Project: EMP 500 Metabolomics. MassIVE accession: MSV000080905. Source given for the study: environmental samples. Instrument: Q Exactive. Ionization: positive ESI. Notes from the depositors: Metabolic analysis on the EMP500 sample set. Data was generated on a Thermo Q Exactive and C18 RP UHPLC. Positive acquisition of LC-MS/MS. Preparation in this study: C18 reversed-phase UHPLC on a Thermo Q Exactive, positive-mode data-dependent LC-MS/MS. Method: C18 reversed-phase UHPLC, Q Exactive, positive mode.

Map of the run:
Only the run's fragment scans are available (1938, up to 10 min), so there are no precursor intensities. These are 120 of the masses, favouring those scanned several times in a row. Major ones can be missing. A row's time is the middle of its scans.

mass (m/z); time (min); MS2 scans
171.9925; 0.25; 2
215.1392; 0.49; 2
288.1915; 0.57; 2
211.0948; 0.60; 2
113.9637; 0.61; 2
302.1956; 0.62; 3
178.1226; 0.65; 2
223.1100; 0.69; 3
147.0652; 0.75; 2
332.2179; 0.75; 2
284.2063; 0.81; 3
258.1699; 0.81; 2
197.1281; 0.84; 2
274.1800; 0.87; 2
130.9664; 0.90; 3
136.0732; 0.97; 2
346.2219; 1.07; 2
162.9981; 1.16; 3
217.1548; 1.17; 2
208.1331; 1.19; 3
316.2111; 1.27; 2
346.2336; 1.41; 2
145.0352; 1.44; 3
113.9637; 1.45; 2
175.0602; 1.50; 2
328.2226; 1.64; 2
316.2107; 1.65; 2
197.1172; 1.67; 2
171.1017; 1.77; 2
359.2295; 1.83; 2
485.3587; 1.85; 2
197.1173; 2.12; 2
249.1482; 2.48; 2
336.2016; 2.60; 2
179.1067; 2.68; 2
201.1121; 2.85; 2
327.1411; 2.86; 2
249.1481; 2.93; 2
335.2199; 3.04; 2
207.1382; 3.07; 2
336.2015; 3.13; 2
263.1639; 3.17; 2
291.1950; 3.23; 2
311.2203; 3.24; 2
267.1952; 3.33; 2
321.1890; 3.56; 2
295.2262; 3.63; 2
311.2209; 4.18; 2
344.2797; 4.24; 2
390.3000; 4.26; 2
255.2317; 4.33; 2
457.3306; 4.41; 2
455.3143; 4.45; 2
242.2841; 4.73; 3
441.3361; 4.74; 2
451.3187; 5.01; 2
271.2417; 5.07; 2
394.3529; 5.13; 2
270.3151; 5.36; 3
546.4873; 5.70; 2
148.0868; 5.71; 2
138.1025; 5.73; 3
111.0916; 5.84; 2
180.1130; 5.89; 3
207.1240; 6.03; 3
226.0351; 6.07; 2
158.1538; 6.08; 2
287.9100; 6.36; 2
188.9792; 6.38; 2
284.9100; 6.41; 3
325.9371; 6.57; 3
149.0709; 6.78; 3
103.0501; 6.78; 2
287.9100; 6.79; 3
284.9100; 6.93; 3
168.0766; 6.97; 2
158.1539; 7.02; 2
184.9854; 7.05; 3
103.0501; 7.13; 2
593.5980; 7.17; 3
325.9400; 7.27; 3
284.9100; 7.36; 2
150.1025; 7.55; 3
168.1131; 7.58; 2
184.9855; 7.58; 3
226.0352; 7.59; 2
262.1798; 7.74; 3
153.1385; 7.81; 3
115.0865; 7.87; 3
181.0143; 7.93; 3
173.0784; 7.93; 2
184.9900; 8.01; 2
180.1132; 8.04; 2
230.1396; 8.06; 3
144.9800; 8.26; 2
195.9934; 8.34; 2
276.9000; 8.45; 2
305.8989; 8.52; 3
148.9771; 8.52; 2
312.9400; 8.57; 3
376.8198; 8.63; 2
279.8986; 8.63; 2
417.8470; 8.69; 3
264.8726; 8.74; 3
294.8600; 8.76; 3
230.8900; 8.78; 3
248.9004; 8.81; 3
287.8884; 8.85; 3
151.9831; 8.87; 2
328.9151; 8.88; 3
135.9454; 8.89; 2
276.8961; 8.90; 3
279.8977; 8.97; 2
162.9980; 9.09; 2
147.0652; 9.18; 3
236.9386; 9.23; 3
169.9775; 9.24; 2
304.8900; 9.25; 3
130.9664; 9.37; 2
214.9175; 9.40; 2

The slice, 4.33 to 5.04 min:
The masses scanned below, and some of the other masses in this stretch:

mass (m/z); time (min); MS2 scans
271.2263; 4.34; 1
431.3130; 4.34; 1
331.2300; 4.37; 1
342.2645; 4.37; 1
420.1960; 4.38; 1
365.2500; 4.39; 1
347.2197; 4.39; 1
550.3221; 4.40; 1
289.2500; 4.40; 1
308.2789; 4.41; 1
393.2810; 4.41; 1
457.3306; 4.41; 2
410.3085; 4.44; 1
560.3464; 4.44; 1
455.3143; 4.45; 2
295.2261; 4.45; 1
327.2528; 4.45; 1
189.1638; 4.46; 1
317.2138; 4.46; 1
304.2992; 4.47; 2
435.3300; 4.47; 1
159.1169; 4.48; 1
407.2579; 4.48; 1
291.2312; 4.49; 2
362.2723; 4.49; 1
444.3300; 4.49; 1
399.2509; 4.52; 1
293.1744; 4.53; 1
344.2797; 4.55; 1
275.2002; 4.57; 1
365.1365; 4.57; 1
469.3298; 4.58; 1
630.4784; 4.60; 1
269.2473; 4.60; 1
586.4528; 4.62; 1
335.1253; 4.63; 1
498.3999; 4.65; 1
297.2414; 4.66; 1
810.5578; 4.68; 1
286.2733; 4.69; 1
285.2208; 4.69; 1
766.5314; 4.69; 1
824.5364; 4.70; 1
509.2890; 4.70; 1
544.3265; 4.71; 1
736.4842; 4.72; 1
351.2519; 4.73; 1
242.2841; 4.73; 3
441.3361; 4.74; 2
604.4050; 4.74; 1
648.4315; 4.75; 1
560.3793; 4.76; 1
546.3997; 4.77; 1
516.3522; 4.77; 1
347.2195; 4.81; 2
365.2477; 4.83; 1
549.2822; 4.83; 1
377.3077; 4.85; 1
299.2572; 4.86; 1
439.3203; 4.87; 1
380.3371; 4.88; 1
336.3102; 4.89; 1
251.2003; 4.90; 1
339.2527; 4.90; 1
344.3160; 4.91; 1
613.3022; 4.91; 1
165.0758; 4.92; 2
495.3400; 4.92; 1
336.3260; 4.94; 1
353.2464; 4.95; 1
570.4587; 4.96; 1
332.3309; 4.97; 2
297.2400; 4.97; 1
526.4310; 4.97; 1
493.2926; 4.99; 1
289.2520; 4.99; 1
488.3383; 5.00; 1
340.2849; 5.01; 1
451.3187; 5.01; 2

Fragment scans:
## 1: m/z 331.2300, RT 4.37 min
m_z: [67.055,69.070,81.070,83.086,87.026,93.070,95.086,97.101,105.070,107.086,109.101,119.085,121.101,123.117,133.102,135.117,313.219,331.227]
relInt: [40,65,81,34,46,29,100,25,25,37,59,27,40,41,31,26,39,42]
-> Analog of FA 18:1;O2; mass difference +15.9772, +S -O. So [M+H]+ of C18H34O3S. The scaffold is a hypothesis.
Fragment ions: 67.055 C5H7+ | 69.070 C5H9+ | 81.070 C6H9+ | 83.086 C6H11+ | 87.026 C4H7S+ | 93.070 C7H9+ | 95.086 C7H11+ | 97.101 C7H13+ | 105.070 C8H9+ | 107.086 C8H11+ | 109.101 C8H13+ | 119.085 C9H11+ | 121.101 C9H13+ | 123.117 C9H15+ | 135.117 C10H15+ | 331.227 precursor

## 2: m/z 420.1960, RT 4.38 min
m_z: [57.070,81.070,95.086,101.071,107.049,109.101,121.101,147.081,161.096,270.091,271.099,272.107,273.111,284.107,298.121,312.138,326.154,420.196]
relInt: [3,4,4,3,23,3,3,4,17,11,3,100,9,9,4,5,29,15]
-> Low-mass fragments fit 107.049 C7H7O+. Tentative formulas, best first: C21H30N3O4S+ 0.12. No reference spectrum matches.

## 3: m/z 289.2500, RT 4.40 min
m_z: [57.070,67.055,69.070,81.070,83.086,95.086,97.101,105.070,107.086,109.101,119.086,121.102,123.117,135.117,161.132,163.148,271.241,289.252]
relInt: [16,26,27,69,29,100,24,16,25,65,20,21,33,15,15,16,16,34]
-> Ion formula probably C20H33O+.
Fragment ions: 57.070 C4H9+ | 67.055 C5H7+ | 69.070 C5H9+ | 81.070 C6H9+ | 83.086 C6H11+ | 95.086 C7H11+ | 97.101 C7H13+ | 105.070 C8H9+ | 107.086 C8H11+ | 109.101 C8H13+ | 119.086 C9H11+ | 121.102 C9H13+ | 123.117 C9H15+ | 135.117 C10H15+ | 161.132 C12H17+ | 163.148 C12H19+ | 271.241 C20H31+ (H2O lost) | 289.252 precursor

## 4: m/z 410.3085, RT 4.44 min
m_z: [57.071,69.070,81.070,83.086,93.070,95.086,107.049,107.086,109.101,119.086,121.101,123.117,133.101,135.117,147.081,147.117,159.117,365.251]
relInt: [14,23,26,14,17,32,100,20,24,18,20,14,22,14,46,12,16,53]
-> C24H44NO2S+ fits the precursor's mass; [M+H]+ of C24H43NO2S. Structure not assigned.
Fragment ions: 57.071 C4H9+ | 69.070 C5H9+ | 81.070 C6H9+ | 83.086 C6H11+ | 93.070 C7H9+ | 95.086 C7H11+ | 107.049 C7H7O+ | 107.086 C8H11+ | 109.101 C8H13+ | 119.086 C9H11+ | 121.101 C9H13+ | 123.117 C9H15+ | 133.101 C10H13+ | 135.117 C10H15+ | 147.081 C10H11O+ | 147.117 C11H15+ | 159.117 C12H15+ | 365.251 C22H37O2S+ (C2H7N lost)

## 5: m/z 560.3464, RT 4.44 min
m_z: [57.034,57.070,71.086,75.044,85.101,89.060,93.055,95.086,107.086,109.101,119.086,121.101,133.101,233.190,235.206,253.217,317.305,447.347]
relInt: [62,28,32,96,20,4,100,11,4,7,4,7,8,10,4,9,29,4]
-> Tentatively the lipid SQMG O-16:0 (C25H50O10S, [M+NH4]+).
Fragment ions: 57.034 C3H5O+ | 57.070 C4H9+ | 71.086 C5H11+ | 75.044 C3H7O2+ | 85.101 C6H13+ | 93.055 C3H9O3+ | 95.086 C7H11+ | 107.086 C8H11+ | 109.101 C8H13+ | 119.086 C9H11+ | 121.101 C9H13+ | 133.101 C10H13+ | 233.190 C16H25O+ | 235.206 C16H27O+ | 253.217 C16H29O2+ | 317.305 C19H41O3+

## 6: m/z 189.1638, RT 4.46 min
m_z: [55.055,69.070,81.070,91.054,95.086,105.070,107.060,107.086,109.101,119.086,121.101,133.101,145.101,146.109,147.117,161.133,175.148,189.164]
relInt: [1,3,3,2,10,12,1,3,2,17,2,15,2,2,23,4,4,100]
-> Composition C14H21+; not identified further.
Fragment ions: 55.055 C4H7+ | 69.070 C5H9+ | 81.070 C6H9+ | 91.054 C7H7+ (C7H14 lost) | 95.086 C7H11+ (C7H10 lost) | 105.070 C8H9+ (C6H12 lost) | 107.086 C8H11+ (C6H10 lost) | 109.101 C8H13+ (C6H8 lost) | 119.086 C9H11+ (C5H10 lost) | 121.101 C9H13+ (C5H8 lost) | 133.101 C10H13+ (C4H8 lost) | 145.101 C11H13+ (C3H8 lost) | 147.117 C11H15+ (C3H6 lost) | 161.133 C12H17+ (C2H4 lost) | 175.148 C13H19+ (CH2 lost) | 189.164 precursor

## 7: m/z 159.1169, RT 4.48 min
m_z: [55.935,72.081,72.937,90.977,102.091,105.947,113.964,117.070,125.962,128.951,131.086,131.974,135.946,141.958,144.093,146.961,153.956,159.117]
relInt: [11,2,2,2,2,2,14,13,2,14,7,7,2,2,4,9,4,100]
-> Composition C12H15+; not identified further. A better scan would help confirm this.

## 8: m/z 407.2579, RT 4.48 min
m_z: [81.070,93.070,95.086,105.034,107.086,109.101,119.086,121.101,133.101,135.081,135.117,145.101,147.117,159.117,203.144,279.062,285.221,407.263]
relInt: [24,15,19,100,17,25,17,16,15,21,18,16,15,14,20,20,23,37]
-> Composition C27H35O3+; not identified further. Likely class: Prenol lipids.
Fragment ions: 81.070 C6H9+ | 93.070 C7H9+ | 95.086 C7H11+ | 105.034 C7H5O+ | 107.086 C8H11+ | 109.101 C8H13+ | 119.086 C9H11+ | 121.101 C9H13+ | 133.101 C10H13+ | 135.081 C9H11O+ | 135.117 C10H15+ | 145.101 C11H13+ | 147.117 C11H15+ | 159.117 C12H15+ | 203.144 C14H19O+ | 285.221 C20H29O+ | 407.263 precursor

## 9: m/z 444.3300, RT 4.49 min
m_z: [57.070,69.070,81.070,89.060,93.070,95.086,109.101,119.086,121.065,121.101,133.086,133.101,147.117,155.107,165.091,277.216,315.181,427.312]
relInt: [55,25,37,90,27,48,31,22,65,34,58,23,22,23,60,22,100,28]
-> [M+NH4]+ of C24H42O6; best candidate, uncertain: CC(C)(C)CC(C)(C)c1ccc(OCCOCCOCCOCCOCCO)cc1.
Structure candidates for C24H42O6 [M+NH4]+, most likely first: CC(C)(C)CC(C)(C)c1ccc(OCCOCCOCCOCCOCCO)cc1, p=0.55 | other, p=0.45
Fragment ions: 57.070 C4H9+ | 69.070 C5H9+ | 81.070 C6H9+ | 93.070 C7H9+ | 95.086 C7H11+ | 109.101 C8H13+ | 119.086 C9H11+ | 121.065 C8H9O+ | 121.101 C9H13+ | 133.101 C10H13+ | 147.117 C11H15+ | 155.107 C9H15O2+ | 165.091 C10H13O2+ | 315.181 C16H27O6+

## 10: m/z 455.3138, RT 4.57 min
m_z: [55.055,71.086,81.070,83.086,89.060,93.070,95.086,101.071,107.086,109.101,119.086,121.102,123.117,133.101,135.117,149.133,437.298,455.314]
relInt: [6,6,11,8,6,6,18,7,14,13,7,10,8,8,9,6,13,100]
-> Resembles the [M+H-H2O]+ spectrum of enoxolone (CC1(C(=O)O)CCC2(C)CCC3(C)C(=CC(=O)C4C5(C)CCC(O)C(C)(C)C5CCC43C)C2C1, m/z 453.3363); the precursor differs by +O -CH2. Ion formula C29H43O4+. The scaffold is a hypothesis.
Fragment ions: 55.055 C4H7+ | 81.070 C6H9+ | 83.086 C6H11+ | 93.070 C7H9+ | 95.086 C7H11+ | 107.086 C8H11+ | 109.101 C8H13+ | 119.086 C9H11+ | 121.102 C9H13+ | 123.117 C9H15+ | 133.101 C10H13+ | 135.117 C10H15+ | 149.133 C11H17+ | 455.314 precursor

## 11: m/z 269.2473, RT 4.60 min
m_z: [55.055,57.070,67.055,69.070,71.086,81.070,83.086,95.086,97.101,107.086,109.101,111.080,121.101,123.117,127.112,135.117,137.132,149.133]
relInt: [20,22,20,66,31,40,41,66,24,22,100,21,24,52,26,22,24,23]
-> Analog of FA 18:1; mass difference -14.0157, -CH2. That gives C17H32O2 ([M+H]+). Likely change: one CH2 fewer (demethylated form or lower homolog). Treat the relationship as a lead only.
Fragment ions: 55.055 C4H7+ | 57.070 C4H9+ | 67.055 C5H7+ | 69.070 C5H9+ | 71.086 C5H11+ | 81.070 C6H9+ | 83.086 C6H11+ | 95.086 C7H11+ | 97.101 C7H13+ | 107.086 C8H11+ | 109.101 C8H13+ | 111.080 C7H11O+ | 121.101 C9H13+ | 123.117 C9H15+ | 127.112 C8H15O+ | 135.117 C10H15+ | 137.132 C10H17+

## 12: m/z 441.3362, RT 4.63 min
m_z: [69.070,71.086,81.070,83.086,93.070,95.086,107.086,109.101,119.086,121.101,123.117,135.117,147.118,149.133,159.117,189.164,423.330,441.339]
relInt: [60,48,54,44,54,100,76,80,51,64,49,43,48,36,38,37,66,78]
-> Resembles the [M+H-H2O]+ spectrum of enoxolone (CC1(C(=O)O)CCC2(C)CCC3(C)C(=CC(=O)C4C5(C)CCC(O)C(C)(C)C5CCC43C)C2C1, m/z 453.3363); the precursor differs by -C. That gives C29H45O3+. The formula is firmer than the structure.
Fragment ions: 69.070 C5H9+ | 71.086 C5H11+ | 81.070 C6H9+ | 83.086 C6H11+ | 93.070 C7H9+ | 95.086 C7H11+ | 107.086 C8H11+ | 109.101 C8H13+ | 119.086 C9H11+ | 121.101 C9H13+ | 123.117 C9H15+ | 135.117 C10H15+ | 147.118 C11H15+ | 149.133 C11H17+ | 159.117 C12H15+ | 189.164 C14H21+ | 441.339 precursor

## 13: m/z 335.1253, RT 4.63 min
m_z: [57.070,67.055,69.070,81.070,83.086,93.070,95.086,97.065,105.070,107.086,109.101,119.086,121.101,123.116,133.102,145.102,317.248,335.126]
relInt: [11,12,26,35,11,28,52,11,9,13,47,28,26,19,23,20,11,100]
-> Composition C19H20NaO4+; not identified further. Likely class: Benzene and substituted derivatives. This ion alone may not settle the call.
Fragment ions: 57.070 C4H9+ | 67.055 C5H7+ | 69.070 C5H9+ | 81.070 C6H9+ | 83.086 C6H11+ | 93.070 C7H9+ | 95.086 C7H11+ | 97.065 C6H9O+ | 105.070 C8H9+ | 107.086 C8H11+ | 109.101 C8H13+ | 119.086 C9H11+ | 121.101 C9H13+ | 123.116 C9H15+ | 133.102 C10H13+ | 145.102 C11H13+ | 335.126 precursor

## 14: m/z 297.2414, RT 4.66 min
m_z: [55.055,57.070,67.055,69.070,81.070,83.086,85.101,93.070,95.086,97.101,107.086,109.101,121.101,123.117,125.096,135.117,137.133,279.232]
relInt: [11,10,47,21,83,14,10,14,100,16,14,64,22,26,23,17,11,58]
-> Composition C18H33O3+; not identified further.
Fragment ions: 55.055 C4H7+ | 57.070 C4H9+ | 67.055 C5H7+ | 69.070 C5H9+ | 81.070 C6H9+ | 83.086 C6H11+ | 85.101 C6H13+ | 93.070 C7H9+ | 95.086 C7H11+ | 97.101 C7H13+ | 107.086 C8H11+ | 109.101 C8H13+ | 121.101 C9H13+ | 123.117 C9H15+ | 125.096 C8H13O+ | 135.117 C10H15+ | 137.133 C10H17+ | 279.232 C18H31O2+ (H2O lost)

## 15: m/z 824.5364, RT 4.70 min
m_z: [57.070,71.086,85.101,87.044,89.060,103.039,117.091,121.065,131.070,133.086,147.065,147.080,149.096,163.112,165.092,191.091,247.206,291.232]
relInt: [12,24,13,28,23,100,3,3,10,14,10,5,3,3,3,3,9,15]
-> [M+NH4]+ of C41H74O15; best candidate, uncertain: CCCCCCCCCc1ccc(OCCOCCOCCOCCOCCOCCOCCOCCOCCOCCOCCOCCOCC(=O)O)cc1. Likely class: Phenol ethers.
Structure candidates for C41H74O15 [M+NH4]+, most likely first: CCCCCCCCCc1ccc(OCCOCCOCCOCCOCCOCCOCCOCCOCCOCCOCCOCCOCC(=O)O)cc1, p=0.64 | CCC(C)CCC(CC)c1ccc(OCCOCCOCCOCCOCCOCCOCCOCCOCCOCCOCCOCCOCC(=O)O)cc1, p=0.06 | CCCCCCCCc1ccc(OCCOCCOCCOCCOCCOCCOCCOCCOCCOCCOCCOCCOCC(=O)OC)cc1, p=0.03 | other, p=0.27
Fragment ions: 57.070 C4H9+ | 71.086 C5H11+ | 85.101 C6H13+ | 87.044 C4H7O2+ | 89.060 C4H9O2+ | 103.039 C4H7O3+ | 131.070 C6H11O3+ | 133.086 C6H13O3+ | 147.065 C6H11O4+ | 147.080 C10H11O+ | 247.206 C17H27O+ | 291.232 C19H31O2+

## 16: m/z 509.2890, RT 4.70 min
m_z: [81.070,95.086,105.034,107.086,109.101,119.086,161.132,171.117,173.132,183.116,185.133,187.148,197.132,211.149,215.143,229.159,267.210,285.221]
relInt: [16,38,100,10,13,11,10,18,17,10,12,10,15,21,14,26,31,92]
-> C31H41O6+; most likely C31H40O6 as [M+H]+. No structure assigned.
Fragment ions: 81.070 C6H9+ | 95.086 C7H11+ | 105.034 C7H5O+ | 107.086 C8H11+ | 109.101 C8H13+ | 119.086 C9H11+ | 161.132 C12H17+ | 171.117 C13H15+ | 173.132 C13H17+ | 183.116 C14H15+ | 185.133 C14H17+ | 187.148 C14H19+ | 197.132 C15H17+ | 211.149 C16H19+ | 215.143 C15H19O+ | 229.159 C16H21O+ | 267.210 C20H27+ | 285.221 C20H29O+

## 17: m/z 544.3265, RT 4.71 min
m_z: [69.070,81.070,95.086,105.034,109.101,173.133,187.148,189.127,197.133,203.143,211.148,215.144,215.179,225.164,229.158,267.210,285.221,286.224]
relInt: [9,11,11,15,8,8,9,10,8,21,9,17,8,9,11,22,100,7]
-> C31H46NO7+; most likely C31H42O7 as [M+NH4]+. No structure assigned. Likely class: Prenol lipids.
Fragment ions: 69.070 C5H9+ | 81.070 C6H9+ | 95.086 C7H11+ | 105.034 C7H5O+ | 109.101 C8H13+ | 173.133 C13H17+ | 187.148 C14H19+ | 189.127 C13H17O+ | 197.133 C15H17+ | 203.143 C14H19O+ | 211.148 C16H19+ | 215.144 C15H19O+ | 215.179 C16H23+ | 225.164 C17H21+ | 229.158 C16H21O+ | 267.210 C20H27+ | 285.221 C20H29O+

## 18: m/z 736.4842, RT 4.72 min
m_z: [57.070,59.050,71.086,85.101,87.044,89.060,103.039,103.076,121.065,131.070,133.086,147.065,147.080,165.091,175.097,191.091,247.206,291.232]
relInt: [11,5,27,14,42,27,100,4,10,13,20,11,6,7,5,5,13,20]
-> C37H70NO13+; most likely C37H66O13 as [M+NH4]+. No structure assigned. Likely class: Phenol ethers.
Structure candidates for C37H66O13 [M+NH4]+, most likely first: CCCCCCCCCc1ccc(OCCOCCOCCOCCOCCOCCOCCOCCOCCOCCOCC(=O)O)cc1, p=0.45 | CCC(C)CCC(CC)c1ccc(OCCOCCOCCOCCOCCOCCOCCOCCOCCOCCOCC(=O)O)cc1, p=0.07 | other, p=0.48
Fragment ions: 57.070 C4H9+ | 59.050 C3H7O+ | 71.086 C5H11+ | 85.101 C6H13+ | 87.044 C4H7O2+ | 89.060 C4H9O2+ | 103.039 C4H7O3+ | 103.076 C5H11O2+ | 121.065 C8H9O+ | 131.070 C6H11O3+ | 133.086 C6H13O3+ | 147.065 C6H11O4+ | 147.080 C10H11O+ | 165.091 C10H13O2+ | 175.097 C8H15O4+ | 191.091 C8H15O5+ | 247.206 C17H27O+ | 291.232 C19H31O2+

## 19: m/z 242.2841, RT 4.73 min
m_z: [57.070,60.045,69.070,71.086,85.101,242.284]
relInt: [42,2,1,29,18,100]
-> Composition C16H36N+; not identified further. Likely class: Organonitrogen compounds.
Fragment ions: 57.070 C4H9+ | 71.086 C5H11+ | 85.101 C6H13+ | 242.284 precursor

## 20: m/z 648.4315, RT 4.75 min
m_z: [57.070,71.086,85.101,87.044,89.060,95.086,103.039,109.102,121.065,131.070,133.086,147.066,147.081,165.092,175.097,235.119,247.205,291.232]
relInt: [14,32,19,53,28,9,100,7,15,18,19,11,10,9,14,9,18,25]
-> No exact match. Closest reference: Nonoxynol-9, CCCCCCCCCc1ccc(OCCOCCOCCOCCOCCOCCOCCOCCOCCO)cc1 ([M+NH4]+ 634.4525), shifted by +13.9793 (+O -H2). Ion C33H62NO11+, neutral C33H58O11. The formula is firmer than the structure.
Fragment ions: 57.070 C4H9+ | 71.086 C5H11+ | 85.101 C6H13+ | 87.044 C4H7O2+ | 89.060 C4H9O2+ | 103.039 C4H7O3+ | 121.065 C8H9O+ | 131.070 C6H11O3+ | 133.086 C6H13O3+ | 147.066 C6H11O4+ | 147.081 C10H11O+ | 165.092 C10H13O2+ | 175.097 C8H15O4+ | 235.119 C10H19O6+ | 247.205 C17H27O+ | 291.232 C19H31O2+

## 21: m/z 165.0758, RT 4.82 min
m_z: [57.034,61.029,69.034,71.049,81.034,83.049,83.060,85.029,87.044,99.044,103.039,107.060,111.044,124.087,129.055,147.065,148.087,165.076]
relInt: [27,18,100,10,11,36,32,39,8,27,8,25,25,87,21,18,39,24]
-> C6H13O5+; most likely C6H12O5 as [M+H]+. No structure assigned. Likely class: Organooxygen compounds.
Structure candidates, most likely first: 1,5-anhydro-glucitol, OCC1OCC(O)C(O)C1O as [M+H]+, p=0.06 | 2-[(1R)-1,2-dihydroxyethyl]oxolane-3,4-diol, OCC(O)C1OCC(O)C1O as [M+H]+, p=0.05 | Mannitol, OCC(O)C(O)C(O)C(O)CO as [M+H-H2O]+, p=0.04 | Arabino-2-deoxyhexose, OCC1OC(O)CC(O)C1O as [M+H]+, p=0.04 | other, p=0.81
Fragment ions: 57.034 C3H5O+ | 61.029 C2H5O2+ | 69.034 C4H5O+ | 71.049 C4H7O+ (C2H6O4 lost) | 81.034 C5H5O+ | 83.049 C5H7O+ | 85.029 C4H5O2+ | 87.044 C4H7O2+ (C2H6O3 lost) | 99.044 C5H7O2+ | 103.039 C4H7O3+ (C2H6O2 lost) | 111.044 C6H7O2+ (3 H2O lost) | 129.055 C6H9O3+ (2 H2O lost) | 147.065 C6H11O4+ (H2O lost) | 165.076 precursor

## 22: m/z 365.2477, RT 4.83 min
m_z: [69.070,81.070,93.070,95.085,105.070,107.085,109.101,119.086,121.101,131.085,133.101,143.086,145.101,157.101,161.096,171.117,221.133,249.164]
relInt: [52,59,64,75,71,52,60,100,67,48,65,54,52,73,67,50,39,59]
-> Composition C25H33O2+; not identified further.
Fragment ions: 69.070 C5H9+ | 81.070 C6H9+ | 93.070 C7H9+ | 95.085 C7H11+ | 105.070 C8H9+ | 107.085 C8H11+ | 109.101 C8H13+ | 119.086 C9H11+ | 121.101 C9H13+ | 131.085 C10H11+ | 133.101 C10H13+ | 143.086 C11H11+ | 145.101 C11H13+ | 157.101 C12H13+ | 161.096 C11H13O+ | 171.117 C13H15+ | 221.133 C17H17+ | 249.164 C19H21+

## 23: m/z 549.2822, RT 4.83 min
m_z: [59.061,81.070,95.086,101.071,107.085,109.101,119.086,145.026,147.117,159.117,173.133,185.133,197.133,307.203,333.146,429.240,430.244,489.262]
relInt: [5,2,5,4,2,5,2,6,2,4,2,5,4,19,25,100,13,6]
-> C31H42NaO7+; most likely C31H42O7 as [M+Na]+. No structure assigned.
Fragment ions: 95.086 C7H11+ | 109.101 C8H13+ | 145.026 C7H6NaO2+ | 185.133 C14H17+ | 307.203 C20H28NaO+ | 333.146 C20H22NaO3+ | 429.240 C27H34NaO3+ | 489.262 C29H38NaO5+ (C2H4O2 lost)

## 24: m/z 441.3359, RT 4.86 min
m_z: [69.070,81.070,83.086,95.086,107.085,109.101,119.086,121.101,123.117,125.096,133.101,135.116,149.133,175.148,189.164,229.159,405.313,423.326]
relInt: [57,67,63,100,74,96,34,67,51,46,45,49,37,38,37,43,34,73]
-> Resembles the [M+H-2H2O]+ spectrum of Obeticholic acid (CCC1C(O)C2C3CCC(C(C)CCC(=O)O)C3(C)CCC2C2(C)CCC(O)CC12, m/z 385.3101); the precursor differs by +C3H4O. Ion formula C29H45O3+. The formula is firmer than the structure.
Fragment ions: 81.070 C6H9+ | 83.086 C6H11+ | 95.086 C7H11+ | 107.085 C8H11+ | 109.101 C8H13+ | 119.086 C9H11+ | 121.101 C9H13+ | 123.117 C9H15+ | 133.101 C10H13+ | 135.116 C10H15+ | 149.133 C11H17+ | 175.148 C13H19+ | 189.164 C14H21+ | 229.159 C16H21O+

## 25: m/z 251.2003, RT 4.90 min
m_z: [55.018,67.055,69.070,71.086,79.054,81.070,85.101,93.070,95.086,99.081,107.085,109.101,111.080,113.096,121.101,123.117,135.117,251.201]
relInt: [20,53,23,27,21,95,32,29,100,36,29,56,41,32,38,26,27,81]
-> Composition C16H27O2+; not identified further.
Fragment ions: 55.018 C3H3O+ | 67.055 C5H7+ | 69.070 C5H9+ | 71.086 C5H11+ | 79.054 C6H7+ | 81.070 C6H9+ | 85.101 C6H13+ | 93.070 C7H9+ | 95.086 C7H11+ | 99.081 C6H11O+ | 107.085 C8H11+ | 109.101 C8H13+ | 111.080 C7H11O+ | 113.096 C7H13O+ | 121.101 C9H13+ | 123.117 C9H15+ | 135.117 C10H15+ | 251.201 precursor

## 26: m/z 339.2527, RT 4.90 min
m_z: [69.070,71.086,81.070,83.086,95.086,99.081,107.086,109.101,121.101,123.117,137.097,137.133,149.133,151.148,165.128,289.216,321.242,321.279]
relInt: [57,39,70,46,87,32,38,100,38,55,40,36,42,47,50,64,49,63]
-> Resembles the [M+H-H2O]+ spectrum of FA 18:1;O methyl ester (m/z 295.2632); the precursor differs by +CO2. That gives C20H35O4+. Treat the relationship as a lead only.
Fragment ions: 69.070 C5H9+ | 71.086 C5H11+ | 81.070 C6H9+ | 83.086 C6H11+ | 95.086 C7H11+ | 107.086 C8H11+ | 109.101 C8H13+ | 121.101 C9H13+ | 123.117 C9H15+ | 137.097 C9H13O+ | 137.133 C10H17+ | 149.133 C11H17+ | 151.148 C11H19+ | 165.128 C11H17O+ | 289.216 C19H29O2+

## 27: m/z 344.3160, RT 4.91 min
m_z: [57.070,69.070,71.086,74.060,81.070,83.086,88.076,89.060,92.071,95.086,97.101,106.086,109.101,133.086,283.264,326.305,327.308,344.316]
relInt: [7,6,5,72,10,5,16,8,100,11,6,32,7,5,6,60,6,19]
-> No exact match. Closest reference: Thr-C17:0, CCCCCCCCCCCCCCCCC(=O)NC(C(=O)O)C(C)O ([M+H]+ 372.3108), shifted by -27.9949 (-CO). That gives C20H41NO3 ([M+H]+). Treat the relationship as a lead only.
Fragment ions: 74.060 C3H8NO+ | 81.070 C6H9+ | 83.086 C6H11+ | 92.071 C3H10NO2+ | 95.086 C7H11+ | 97.101 C7H13+ | 109.101 C8H13+ | 326.305 C20H40NO2+ (H2O lost) | 344.316 precursor

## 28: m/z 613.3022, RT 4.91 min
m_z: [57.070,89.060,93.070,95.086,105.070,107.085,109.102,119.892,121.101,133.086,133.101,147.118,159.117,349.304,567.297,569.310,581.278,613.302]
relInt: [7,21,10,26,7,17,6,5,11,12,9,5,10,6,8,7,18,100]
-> Precursor loses CH4O to 581.278, CH2O2 to 567.297. Low-mass fragments fit 159.117 C12H15+, 133.101 C10H13+, 133.086 C6H13O3+, 121.101 C9H13+, 109.102 C8H13+, 107.085 C8H11+, 105.070 C8H9+, 95.086 C7H11+, 93.070 C7H9+, 89.060 C4H9O2+, 57.070 C4H9+. Tentative formulas, best first: C34H45O10+ 0.45. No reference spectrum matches.

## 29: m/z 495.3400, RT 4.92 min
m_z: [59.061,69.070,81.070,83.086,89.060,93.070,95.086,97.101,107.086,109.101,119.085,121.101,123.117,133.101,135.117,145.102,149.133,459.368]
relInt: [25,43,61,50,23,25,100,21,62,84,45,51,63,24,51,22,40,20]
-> Low-mass fragments fit 149.133 C11H17+, 145.102 C11H13+, 135.117 C10H15+, 133.101 C10H13+, 123.117 C9H15+, 121.101 C9H13+, 119.085 C9H11+, 109.101 C8H13+, 107.086 C8H11+, 97.101 C7H13+, 95.086 C7H11+, 93.070 C7H9+, 89.060 C4H9O2+, 83.086 C6H11+, 81.070 C6H9+, 69.070 C5H9+, 59.061 C2H7N2+. Tentative formulas, best first: C31H47N2OS+ 0.28. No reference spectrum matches.

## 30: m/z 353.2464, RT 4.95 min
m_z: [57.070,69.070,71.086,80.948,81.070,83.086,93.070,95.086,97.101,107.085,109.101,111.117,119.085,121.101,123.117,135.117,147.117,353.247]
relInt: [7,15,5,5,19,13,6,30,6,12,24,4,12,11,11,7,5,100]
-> Composition C24H33O2+; not identified further.
Fragment ions: 57.070 C4H9+ | 69.070 C5H9+ | 71.086 C5H11+ | 81.070 C6H9+ | 83.086 C6H11+ | 93.070 C7H9+ | 95.086 C7H11+ | 97.101 C7H13+ | 107.085 C8H11+ | 109.101 C8H13+ | 111.117 C8H15+ | 119.085 C9H11+ | 121.101 C9H13+ | 123.117 C9H15+ | 135.117 C10H15+ | 147.117 C11H15+ | 353.247 precursor

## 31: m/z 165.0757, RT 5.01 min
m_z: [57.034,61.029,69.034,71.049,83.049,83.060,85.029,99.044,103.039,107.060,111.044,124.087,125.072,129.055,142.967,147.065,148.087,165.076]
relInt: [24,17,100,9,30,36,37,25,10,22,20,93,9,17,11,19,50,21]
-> C6H13O5+; most likely C6H12O5 as [M+H]+. No structure assigned. Likely class: Organooxygen compounds.
Structure candidates, most likely first: 1,5-anhydro-glucitol, OCC1OCC(O)C(O)C1O as [M+H]+, p=0.06 | 2-[(1R)-1,2-dihydroxyethyl]oxolane-3,4-diol, OCC(O)C1OCC(O)C1O as [M+H]+, p=0.05 | Mannitol, OCC(O)C(O)C(O)C(O)CO as [M+H-H2O]+, p=0.04 | Arabino-2-deoxyhexose, OCC1OC(O)CC(O)C1O as [M+H]+, p=0.04 | other, p=0.81
Fragment ions: 57.034 C3H5O+ | 61.029 C2H5O2+ | 69.034 C4H5O+ | 71.049 C4H7O+ (C2H6O4 lost) | 83.049 C5H7O+ | 85.029 C4H5O2+ | 99.044 C5H7O2+ | 103.039 C4H7O3+ (C2H6O2 lost) | 111.044 C6H7O2+ (3 H2O lost) | 129.055 C6H9O3+ (2 H2O lost) | 147.065 C6H11O4+ (H2O lost) | 165.076 precursor

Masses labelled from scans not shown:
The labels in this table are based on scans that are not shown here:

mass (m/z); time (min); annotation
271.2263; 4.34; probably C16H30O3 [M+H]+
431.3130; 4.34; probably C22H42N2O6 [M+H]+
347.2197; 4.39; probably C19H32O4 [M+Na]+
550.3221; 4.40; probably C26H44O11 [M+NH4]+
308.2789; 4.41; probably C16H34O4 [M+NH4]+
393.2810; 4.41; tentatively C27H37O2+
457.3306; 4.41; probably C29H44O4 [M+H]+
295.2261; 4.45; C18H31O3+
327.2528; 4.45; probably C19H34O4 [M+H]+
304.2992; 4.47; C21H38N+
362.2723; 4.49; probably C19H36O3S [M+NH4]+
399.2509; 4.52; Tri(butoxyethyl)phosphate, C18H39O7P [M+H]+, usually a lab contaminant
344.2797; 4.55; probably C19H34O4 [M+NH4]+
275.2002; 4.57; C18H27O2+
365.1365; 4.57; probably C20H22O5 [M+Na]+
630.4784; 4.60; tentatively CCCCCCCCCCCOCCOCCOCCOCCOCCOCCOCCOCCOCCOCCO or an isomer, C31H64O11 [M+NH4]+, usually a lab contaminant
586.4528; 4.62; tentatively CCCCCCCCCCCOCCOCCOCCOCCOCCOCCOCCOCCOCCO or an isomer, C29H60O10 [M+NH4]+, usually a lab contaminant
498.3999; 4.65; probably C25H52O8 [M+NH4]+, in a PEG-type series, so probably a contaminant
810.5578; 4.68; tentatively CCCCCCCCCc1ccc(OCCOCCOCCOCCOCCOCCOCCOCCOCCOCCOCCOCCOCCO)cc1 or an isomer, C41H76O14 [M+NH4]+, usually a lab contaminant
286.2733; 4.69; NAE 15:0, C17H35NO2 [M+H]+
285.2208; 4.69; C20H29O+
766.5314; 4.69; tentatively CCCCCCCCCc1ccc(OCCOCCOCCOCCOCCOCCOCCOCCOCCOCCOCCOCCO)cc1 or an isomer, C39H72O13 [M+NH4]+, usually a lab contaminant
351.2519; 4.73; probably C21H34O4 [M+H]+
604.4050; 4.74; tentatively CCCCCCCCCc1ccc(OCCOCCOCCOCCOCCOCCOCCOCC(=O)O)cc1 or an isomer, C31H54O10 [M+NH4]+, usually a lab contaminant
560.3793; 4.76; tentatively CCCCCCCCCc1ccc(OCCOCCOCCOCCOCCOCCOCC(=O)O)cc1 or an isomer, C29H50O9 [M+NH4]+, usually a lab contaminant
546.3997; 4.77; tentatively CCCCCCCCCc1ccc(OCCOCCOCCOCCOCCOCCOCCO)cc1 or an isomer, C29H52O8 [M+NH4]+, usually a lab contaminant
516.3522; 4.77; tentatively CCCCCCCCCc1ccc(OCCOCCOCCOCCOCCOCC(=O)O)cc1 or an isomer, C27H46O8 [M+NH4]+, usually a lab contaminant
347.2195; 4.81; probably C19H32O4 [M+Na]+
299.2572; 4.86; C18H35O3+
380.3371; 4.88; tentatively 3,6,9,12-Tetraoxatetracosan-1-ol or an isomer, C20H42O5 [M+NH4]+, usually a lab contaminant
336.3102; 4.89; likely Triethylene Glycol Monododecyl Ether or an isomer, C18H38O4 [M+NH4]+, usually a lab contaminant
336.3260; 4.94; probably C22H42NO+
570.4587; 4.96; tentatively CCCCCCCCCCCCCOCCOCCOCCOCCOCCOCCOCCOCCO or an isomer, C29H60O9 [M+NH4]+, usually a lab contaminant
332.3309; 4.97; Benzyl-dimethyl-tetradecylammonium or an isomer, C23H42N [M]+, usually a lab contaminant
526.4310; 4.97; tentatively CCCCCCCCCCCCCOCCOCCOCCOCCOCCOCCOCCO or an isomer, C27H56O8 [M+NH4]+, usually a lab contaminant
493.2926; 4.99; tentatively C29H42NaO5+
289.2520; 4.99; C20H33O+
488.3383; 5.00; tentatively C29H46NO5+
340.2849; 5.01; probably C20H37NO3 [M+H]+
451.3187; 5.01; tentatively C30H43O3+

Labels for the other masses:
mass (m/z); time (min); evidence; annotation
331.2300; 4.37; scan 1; probably C18H34O3S [M+H]+
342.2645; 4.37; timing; probably [M+NH4]+ of the molecule that gives 347.2197 (C19H32O4)
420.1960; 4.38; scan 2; unknown
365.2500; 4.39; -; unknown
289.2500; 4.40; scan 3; tentatively C20H33O+
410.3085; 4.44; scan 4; probably C24H43NO2S [M+H]+
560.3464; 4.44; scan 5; tentatively SQMG O-16:0, C25H50O10S [M+NH4]+
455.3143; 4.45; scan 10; C29H43O4+
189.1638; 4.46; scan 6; C14H21+
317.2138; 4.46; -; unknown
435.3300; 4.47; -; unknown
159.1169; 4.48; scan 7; probably C12H15+
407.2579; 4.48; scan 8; C27H35O3+
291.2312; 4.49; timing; probably [M+H-2H2O]+ of the molecule that gives 327.2528 (C19H34O4)
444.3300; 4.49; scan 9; tentatively CC(C)(C)CC(C)(C)c1ccc(OCCOCCOCCOCCOCCO)cc1, C24H42O6 [M+NH4]+, usually a lab contaminant
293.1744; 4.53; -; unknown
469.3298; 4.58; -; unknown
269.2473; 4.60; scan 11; probably C17H32O2 [M+H]+
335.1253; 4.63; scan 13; probably C19H20NaO4+
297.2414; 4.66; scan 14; C18H33O3+
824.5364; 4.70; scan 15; tentatively CCCCCCCCCc1ccc(OCCOCCOCCOCCOCCOCCOCCOCCOCCOCCOCCOCCOCC(=O)O)cc1, C41H74O15 [M+NH4]+, usually a lab contaminant
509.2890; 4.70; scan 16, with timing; probably [M+H-H2O]+ of the molecule that gives 544.3265 (C31H42O7)
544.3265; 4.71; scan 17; probably C31H42O7 [M+NH4]+
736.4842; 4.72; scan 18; probably C37H66O13 [M+NH4]+, in a PEG-type series, so probably a contaminant
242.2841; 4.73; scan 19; C16H36N+
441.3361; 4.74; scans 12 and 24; C29H45O3+
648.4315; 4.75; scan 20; probably C33H58O11 [M+NH4]+, in a PEG-type series, so probably a contaminant
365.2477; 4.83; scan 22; C25H33O2+
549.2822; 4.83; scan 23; probably C31H42O7 [M+Na]+
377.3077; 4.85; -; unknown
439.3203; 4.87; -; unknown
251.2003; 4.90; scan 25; C16H27O2+
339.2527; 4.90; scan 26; C20H35O4+
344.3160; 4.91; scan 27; probably C20H41NO3 [M+H]+
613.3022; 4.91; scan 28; unknown
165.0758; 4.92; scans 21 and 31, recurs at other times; probably C6H12O5 [M+H]+ (perhaps background, or a peak's tail)
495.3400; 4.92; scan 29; unknown
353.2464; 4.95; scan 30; C24H33O2+
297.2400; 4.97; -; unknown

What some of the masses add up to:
- At 4.39 min, 2 masses probably come from one molecule, C19H32O4: 347.2197 [M+Na]+ and 342.2645 [M+NH4]+.
- At 4.45 min, 2 masses probably come from one molecule, C19H34O4: 327.2528 [M+H]+ and 291.2312 [M+H-2H2O]+.
- At 4.71 min, 2 masses probably come from one molecule, C31H42O7: 544.3265 [M+NH4]+ and 509.2890 [M+H-H2O]+.